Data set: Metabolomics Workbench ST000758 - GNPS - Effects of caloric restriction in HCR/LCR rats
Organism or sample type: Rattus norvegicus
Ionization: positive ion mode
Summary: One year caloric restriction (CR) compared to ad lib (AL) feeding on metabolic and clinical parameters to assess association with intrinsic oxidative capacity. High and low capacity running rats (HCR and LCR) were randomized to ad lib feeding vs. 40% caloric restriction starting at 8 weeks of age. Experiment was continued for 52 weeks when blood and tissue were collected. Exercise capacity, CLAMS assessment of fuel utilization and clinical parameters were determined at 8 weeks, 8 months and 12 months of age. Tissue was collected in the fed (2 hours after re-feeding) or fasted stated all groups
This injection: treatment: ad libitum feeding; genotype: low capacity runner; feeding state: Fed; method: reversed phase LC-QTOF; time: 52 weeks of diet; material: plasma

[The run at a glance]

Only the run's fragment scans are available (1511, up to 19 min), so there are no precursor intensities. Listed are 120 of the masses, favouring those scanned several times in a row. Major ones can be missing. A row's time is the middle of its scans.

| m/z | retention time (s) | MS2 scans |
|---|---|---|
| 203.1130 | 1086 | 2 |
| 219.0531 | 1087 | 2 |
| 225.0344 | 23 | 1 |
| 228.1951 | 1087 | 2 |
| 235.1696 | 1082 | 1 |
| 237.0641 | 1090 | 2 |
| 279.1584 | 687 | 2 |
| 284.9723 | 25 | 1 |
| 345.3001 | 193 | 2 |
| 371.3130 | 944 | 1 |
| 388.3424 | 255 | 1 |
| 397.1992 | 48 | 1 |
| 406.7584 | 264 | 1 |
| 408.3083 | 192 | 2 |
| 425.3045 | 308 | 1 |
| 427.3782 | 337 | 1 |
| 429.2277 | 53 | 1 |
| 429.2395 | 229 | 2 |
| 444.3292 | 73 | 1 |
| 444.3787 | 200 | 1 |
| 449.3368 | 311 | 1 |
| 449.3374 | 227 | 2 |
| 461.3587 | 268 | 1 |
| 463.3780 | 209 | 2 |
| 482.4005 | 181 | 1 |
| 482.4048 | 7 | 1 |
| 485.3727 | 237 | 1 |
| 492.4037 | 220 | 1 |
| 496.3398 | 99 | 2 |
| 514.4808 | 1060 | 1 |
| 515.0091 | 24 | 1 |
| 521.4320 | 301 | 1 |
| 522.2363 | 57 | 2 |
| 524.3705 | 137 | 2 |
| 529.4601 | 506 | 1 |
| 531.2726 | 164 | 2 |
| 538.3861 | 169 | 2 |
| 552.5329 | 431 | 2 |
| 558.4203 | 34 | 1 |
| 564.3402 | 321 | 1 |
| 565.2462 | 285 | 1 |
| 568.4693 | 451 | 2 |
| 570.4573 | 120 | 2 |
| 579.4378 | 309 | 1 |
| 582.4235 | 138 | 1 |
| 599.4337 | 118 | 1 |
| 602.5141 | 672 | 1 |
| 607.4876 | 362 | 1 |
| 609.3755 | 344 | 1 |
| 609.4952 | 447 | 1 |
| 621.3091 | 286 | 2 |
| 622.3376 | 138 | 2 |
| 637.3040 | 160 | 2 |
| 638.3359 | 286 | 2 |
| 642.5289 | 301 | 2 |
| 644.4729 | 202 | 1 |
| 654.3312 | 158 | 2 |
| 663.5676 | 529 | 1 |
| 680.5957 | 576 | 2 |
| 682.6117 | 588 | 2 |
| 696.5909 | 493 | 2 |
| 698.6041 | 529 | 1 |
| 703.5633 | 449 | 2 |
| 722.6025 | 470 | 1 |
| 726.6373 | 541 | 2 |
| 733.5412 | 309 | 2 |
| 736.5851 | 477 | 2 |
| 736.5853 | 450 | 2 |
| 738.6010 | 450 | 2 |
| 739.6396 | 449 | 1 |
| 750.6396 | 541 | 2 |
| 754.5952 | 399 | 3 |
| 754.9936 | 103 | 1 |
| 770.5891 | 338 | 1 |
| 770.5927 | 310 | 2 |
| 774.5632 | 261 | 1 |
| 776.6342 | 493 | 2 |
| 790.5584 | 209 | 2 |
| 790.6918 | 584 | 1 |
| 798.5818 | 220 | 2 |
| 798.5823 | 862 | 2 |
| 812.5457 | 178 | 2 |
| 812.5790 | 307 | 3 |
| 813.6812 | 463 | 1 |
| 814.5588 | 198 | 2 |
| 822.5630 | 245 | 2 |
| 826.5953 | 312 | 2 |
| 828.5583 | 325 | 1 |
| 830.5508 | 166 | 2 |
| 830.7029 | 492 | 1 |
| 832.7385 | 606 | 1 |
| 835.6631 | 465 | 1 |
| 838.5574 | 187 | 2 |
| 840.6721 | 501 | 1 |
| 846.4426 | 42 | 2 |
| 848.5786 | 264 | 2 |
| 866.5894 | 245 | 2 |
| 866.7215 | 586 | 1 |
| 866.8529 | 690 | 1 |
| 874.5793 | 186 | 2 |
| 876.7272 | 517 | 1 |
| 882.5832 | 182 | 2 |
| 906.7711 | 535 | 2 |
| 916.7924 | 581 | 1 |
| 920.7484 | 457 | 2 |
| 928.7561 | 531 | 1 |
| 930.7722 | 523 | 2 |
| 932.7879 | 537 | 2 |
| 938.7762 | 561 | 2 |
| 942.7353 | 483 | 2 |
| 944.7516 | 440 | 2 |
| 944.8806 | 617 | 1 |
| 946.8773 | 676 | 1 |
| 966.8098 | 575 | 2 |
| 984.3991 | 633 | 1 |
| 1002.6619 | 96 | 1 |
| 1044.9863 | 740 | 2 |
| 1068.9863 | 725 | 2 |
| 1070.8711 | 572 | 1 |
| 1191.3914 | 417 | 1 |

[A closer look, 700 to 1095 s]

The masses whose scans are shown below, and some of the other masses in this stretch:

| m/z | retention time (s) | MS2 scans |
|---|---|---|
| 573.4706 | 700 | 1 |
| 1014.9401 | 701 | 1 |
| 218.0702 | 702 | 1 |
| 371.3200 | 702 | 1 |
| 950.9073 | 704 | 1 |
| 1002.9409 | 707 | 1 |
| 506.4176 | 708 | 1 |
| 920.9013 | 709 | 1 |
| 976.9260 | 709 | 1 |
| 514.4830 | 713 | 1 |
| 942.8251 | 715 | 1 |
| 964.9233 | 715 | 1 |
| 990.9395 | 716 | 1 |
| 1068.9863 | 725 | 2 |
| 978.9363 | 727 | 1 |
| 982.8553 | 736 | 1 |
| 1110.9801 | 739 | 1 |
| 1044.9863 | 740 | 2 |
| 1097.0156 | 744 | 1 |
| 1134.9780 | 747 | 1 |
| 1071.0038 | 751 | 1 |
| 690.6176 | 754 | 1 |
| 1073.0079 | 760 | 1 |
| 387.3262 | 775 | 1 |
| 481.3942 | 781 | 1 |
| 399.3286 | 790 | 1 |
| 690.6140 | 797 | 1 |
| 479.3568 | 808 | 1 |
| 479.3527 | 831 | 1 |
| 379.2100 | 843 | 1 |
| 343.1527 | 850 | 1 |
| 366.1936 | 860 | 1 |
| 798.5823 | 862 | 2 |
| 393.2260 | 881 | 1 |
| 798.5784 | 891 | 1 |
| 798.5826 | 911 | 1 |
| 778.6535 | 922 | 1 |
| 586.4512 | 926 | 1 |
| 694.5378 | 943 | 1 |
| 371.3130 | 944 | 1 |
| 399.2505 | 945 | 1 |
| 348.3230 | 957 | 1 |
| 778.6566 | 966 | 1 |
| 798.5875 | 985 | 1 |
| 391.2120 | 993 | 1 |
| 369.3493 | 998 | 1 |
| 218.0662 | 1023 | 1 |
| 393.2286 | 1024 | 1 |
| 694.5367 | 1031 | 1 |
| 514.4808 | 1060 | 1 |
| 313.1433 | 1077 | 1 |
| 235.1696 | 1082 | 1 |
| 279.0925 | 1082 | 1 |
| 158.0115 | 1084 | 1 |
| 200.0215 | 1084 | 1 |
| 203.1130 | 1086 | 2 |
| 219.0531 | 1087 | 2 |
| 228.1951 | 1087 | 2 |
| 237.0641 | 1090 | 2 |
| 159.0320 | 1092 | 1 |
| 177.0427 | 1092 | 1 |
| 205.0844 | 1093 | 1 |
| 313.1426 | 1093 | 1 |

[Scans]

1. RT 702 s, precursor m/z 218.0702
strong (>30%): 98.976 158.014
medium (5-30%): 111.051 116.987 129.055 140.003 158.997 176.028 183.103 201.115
Probably not a sample metabolite as such: calcium adduct ion, CaC7H16NO4+. Confidence 0.62.

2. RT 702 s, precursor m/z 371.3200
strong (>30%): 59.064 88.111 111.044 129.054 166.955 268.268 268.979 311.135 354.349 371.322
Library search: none. No formula scored well. Low-mass fragments fit 88.111 C5H14N+.

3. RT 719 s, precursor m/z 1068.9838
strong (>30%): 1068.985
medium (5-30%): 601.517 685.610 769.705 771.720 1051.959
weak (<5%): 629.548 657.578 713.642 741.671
Likely formula C69H126O6 ([M+NH4]+, ion C69H130NO6+). Confidence 0.90. Likely class: Glycerolipids. A better scan would help confirm this.
Peaks: 601.517: C39H69O4+ | 629.548: C41H73O4+ | 685.610: C45H81O4+ | 713.642: C47H85O4+ | 741.671: C49H89O4+ | 769.705: C51H93O4+ | 771.720: C51H95O4+ | 1051.959: C69H127O6+ (NH3 lost) | 1068.985: C69H130NO6+ precursor

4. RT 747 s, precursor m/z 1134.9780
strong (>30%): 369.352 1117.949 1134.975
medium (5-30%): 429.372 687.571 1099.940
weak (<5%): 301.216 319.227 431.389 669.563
Tentative composition C71H133KNO6+. Another ion of the same compound would help confirm this. Confidence 0.82.
Peaks: 369.352: C27H45+ | 429.372: C29H49O2+ | 669.563: C42H78KO3+ | 687.571: C42H80KO4+ | 1099.940: C71H128KO5+ (H2O + NH3 lost) | 1117.949: C71H130KO6+ (NH3 lost) | 1134.975: C71H133KNO6+ precursor

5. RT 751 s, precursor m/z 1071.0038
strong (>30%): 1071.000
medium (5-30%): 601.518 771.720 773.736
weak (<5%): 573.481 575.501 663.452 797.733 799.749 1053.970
Likely formula C69H128O6 ([M+NH4]+, ion C69H132NO6+). Confidence 0.90.
Peaks: 601.518: C39H69O4+ | 771.720: C51H95O4+ | 773.736: C51H97O4+ | 1071.000: C69H132NO6+ precursor

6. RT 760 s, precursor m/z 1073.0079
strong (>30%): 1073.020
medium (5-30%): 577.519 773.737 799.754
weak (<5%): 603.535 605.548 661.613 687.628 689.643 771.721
Tentative composition C69H132NO6+.

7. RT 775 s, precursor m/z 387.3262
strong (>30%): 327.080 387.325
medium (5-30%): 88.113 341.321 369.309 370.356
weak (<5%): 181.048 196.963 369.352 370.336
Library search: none. No formula scored well. Precursor loses CH2O2 to 341.321. Low-mass fragments fit 88.113 C5H14N+.

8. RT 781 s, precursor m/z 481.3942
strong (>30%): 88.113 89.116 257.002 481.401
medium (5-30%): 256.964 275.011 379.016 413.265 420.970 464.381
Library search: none. No formula scored well. Low-mass fragments fit 88.113 C5H14N+.

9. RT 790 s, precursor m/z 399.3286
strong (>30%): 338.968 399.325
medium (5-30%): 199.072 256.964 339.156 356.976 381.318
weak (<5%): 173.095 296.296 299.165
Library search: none. No formula scored well. Precursor loses H2O to 381.318.

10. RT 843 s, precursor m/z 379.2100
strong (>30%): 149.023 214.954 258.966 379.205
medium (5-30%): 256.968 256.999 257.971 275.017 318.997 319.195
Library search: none. No formula scored well.

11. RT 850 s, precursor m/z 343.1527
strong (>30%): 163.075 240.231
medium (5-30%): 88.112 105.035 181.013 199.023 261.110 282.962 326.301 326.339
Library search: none. No formula scored well. Low-mass fragments fit 88.112 C5H14N+.

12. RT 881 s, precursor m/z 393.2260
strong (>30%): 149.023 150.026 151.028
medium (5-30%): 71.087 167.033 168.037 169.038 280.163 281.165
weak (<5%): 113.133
Tentative composition C22H33O6+. The call may need more than this one scan.

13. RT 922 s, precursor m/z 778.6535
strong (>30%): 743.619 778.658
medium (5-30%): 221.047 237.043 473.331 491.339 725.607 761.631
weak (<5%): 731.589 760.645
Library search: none. No formula scored well. Precursor loses NH3 to 761.631, H2O + NH3 to 743.619.

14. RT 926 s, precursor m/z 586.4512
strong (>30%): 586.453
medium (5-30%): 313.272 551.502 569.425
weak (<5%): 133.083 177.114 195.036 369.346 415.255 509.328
Tentative composition C29H64NO10+. The call may need more than this one scan.

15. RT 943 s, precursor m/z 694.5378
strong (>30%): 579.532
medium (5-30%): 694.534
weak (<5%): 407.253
Tentative composition C37H77NO8P+. A better scan would help confirm this.

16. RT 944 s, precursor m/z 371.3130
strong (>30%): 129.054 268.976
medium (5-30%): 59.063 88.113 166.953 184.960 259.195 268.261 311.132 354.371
Tentative composition C22H43O4+. A better scan would help confirm this.

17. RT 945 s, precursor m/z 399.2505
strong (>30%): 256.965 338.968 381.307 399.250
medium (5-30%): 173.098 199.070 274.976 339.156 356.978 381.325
Tentative composition C18H40O7P+. The call may need more than this one scan.

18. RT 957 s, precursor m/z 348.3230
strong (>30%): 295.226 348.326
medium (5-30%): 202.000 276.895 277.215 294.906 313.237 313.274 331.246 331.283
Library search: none. No formula scored well.

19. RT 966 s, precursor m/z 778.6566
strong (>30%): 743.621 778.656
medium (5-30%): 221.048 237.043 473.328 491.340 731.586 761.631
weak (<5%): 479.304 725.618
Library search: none. No formula scored well. Precursor loses NH3 to 761.631, H2O + NH3 to 743.621.

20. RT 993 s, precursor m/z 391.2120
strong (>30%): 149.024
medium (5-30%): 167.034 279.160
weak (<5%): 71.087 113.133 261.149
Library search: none. Formula candidates: C22H31O6+, score 0.45.

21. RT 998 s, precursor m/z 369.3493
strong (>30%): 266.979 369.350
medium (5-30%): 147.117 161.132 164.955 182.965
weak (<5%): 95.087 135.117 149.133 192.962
Tentative composition C27H45+. The call may need more than this one scan.

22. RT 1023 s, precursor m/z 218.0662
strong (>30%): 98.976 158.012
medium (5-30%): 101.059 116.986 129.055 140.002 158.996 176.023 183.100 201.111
Probably not a sample metabolite as such: calcium adduct ion, CaC5H17NO4Na+. Confidence 0.55.

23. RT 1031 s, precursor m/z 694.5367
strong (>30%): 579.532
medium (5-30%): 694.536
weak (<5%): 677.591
Tentative composition C37H77NO8P+. Another ion of the same compound would help confirm this.

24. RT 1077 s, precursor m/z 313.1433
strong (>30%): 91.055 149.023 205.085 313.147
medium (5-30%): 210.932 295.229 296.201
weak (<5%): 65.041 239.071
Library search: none. Formula candidates: C19H21O4+, score 0.85. Top candidate: [M+H]+ of C19H20O4. Assuming C19H21O4+: peaks explained: 205.085 C12H13O3+, 149.023 C8H5O3+, 91.055 C7H7+.

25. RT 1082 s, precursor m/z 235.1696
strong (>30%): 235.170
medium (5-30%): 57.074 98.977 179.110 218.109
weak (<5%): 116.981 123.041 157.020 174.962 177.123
Tentative composition C15H23O2+. A better scan would help confirm this.

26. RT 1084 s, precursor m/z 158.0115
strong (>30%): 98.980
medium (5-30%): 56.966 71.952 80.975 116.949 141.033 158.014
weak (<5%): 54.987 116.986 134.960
Likely inorganic or metal-containing ion. Confidence 0.80.

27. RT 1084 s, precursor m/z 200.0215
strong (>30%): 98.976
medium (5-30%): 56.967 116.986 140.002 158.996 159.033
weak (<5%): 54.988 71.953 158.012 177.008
Probably not a sample metabolite as such: calcium adduct ion, CaC6H10NO4+. Confidence 0.80.

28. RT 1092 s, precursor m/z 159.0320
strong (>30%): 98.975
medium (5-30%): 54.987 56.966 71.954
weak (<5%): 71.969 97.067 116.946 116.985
Likely inorganic or metal-containing ion. Confidence 0.80.

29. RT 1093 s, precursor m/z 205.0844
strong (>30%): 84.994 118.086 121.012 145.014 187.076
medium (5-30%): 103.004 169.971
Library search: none. No formula scored well. Precursor loses H2O to 187.076. Low-mass fragments fit 103.004 C3H3O4+.

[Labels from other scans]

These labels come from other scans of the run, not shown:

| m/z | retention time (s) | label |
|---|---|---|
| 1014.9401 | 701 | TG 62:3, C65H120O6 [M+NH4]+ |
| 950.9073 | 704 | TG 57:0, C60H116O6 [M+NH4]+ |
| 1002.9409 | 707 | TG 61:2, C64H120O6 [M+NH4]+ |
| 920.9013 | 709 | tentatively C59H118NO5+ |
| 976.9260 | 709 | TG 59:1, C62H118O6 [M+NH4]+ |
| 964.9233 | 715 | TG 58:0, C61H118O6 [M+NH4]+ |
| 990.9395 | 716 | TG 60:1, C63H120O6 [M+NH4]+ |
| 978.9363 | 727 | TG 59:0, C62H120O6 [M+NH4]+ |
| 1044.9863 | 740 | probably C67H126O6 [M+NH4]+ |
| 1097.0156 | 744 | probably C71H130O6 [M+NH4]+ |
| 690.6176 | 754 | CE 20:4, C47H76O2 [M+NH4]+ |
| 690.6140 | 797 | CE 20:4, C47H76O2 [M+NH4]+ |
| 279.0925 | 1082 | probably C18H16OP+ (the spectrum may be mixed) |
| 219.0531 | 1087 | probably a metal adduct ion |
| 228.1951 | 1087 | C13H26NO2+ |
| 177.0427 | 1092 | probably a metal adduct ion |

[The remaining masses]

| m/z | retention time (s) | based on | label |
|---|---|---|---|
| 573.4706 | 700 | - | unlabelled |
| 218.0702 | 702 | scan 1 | probably a calcium adduct ion |
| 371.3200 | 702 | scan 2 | unlabelled |
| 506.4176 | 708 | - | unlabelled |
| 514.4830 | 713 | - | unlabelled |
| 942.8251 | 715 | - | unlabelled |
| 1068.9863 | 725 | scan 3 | probably C69H126O6 [M+NH4]+ |
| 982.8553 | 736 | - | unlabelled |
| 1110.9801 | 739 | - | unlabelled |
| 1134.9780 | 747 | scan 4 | tentatively C71H133KNO6+ |
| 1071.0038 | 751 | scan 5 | probably C69H128O6 [M+NH4]+ |
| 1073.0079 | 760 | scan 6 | perhaps an isotope peak of C69H132NO6+ |
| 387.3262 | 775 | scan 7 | unlabelled |
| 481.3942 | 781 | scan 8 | unlabelled |
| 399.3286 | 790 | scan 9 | unlabelled |
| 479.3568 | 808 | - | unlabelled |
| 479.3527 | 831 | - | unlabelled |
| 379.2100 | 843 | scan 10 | unlabelled |
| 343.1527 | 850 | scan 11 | unlabelled |
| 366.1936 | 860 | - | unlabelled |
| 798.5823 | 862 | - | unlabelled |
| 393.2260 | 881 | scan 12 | tentatively C22H33O6+ |
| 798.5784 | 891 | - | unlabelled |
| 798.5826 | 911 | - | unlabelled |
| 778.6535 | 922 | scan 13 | unlabelled |
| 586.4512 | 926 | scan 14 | tentatively C29H64NO10+ |
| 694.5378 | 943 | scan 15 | tentatively C37H77NO8P+ |
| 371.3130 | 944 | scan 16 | tentatively C22H43O4+ |
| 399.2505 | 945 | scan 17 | tentatively C18H40O7P+ |
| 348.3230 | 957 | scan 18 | unlabelled |
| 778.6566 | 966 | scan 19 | unlabelled |
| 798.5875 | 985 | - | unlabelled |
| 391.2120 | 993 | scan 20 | unlabelled |
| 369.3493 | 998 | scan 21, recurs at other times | tentatively C27H45+ (perhaps background, or a peak's tail) |
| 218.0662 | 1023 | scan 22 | probably a calcium adduct ion |
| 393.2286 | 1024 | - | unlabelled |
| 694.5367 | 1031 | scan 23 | tentatively C37H77NO8P+ |
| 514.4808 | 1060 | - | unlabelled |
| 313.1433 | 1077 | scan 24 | unlabelled |
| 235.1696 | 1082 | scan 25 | tentatively C15H23O2+ |
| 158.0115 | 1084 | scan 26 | probably an inorganic or metal-containing ion |
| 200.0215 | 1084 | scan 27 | probably a calcium adduct ion |
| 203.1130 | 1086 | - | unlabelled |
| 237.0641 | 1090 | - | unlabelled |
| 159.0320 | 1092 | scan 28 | probably an inorganic or metal-containing ion |
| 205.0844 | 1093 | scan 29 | unlabelled |
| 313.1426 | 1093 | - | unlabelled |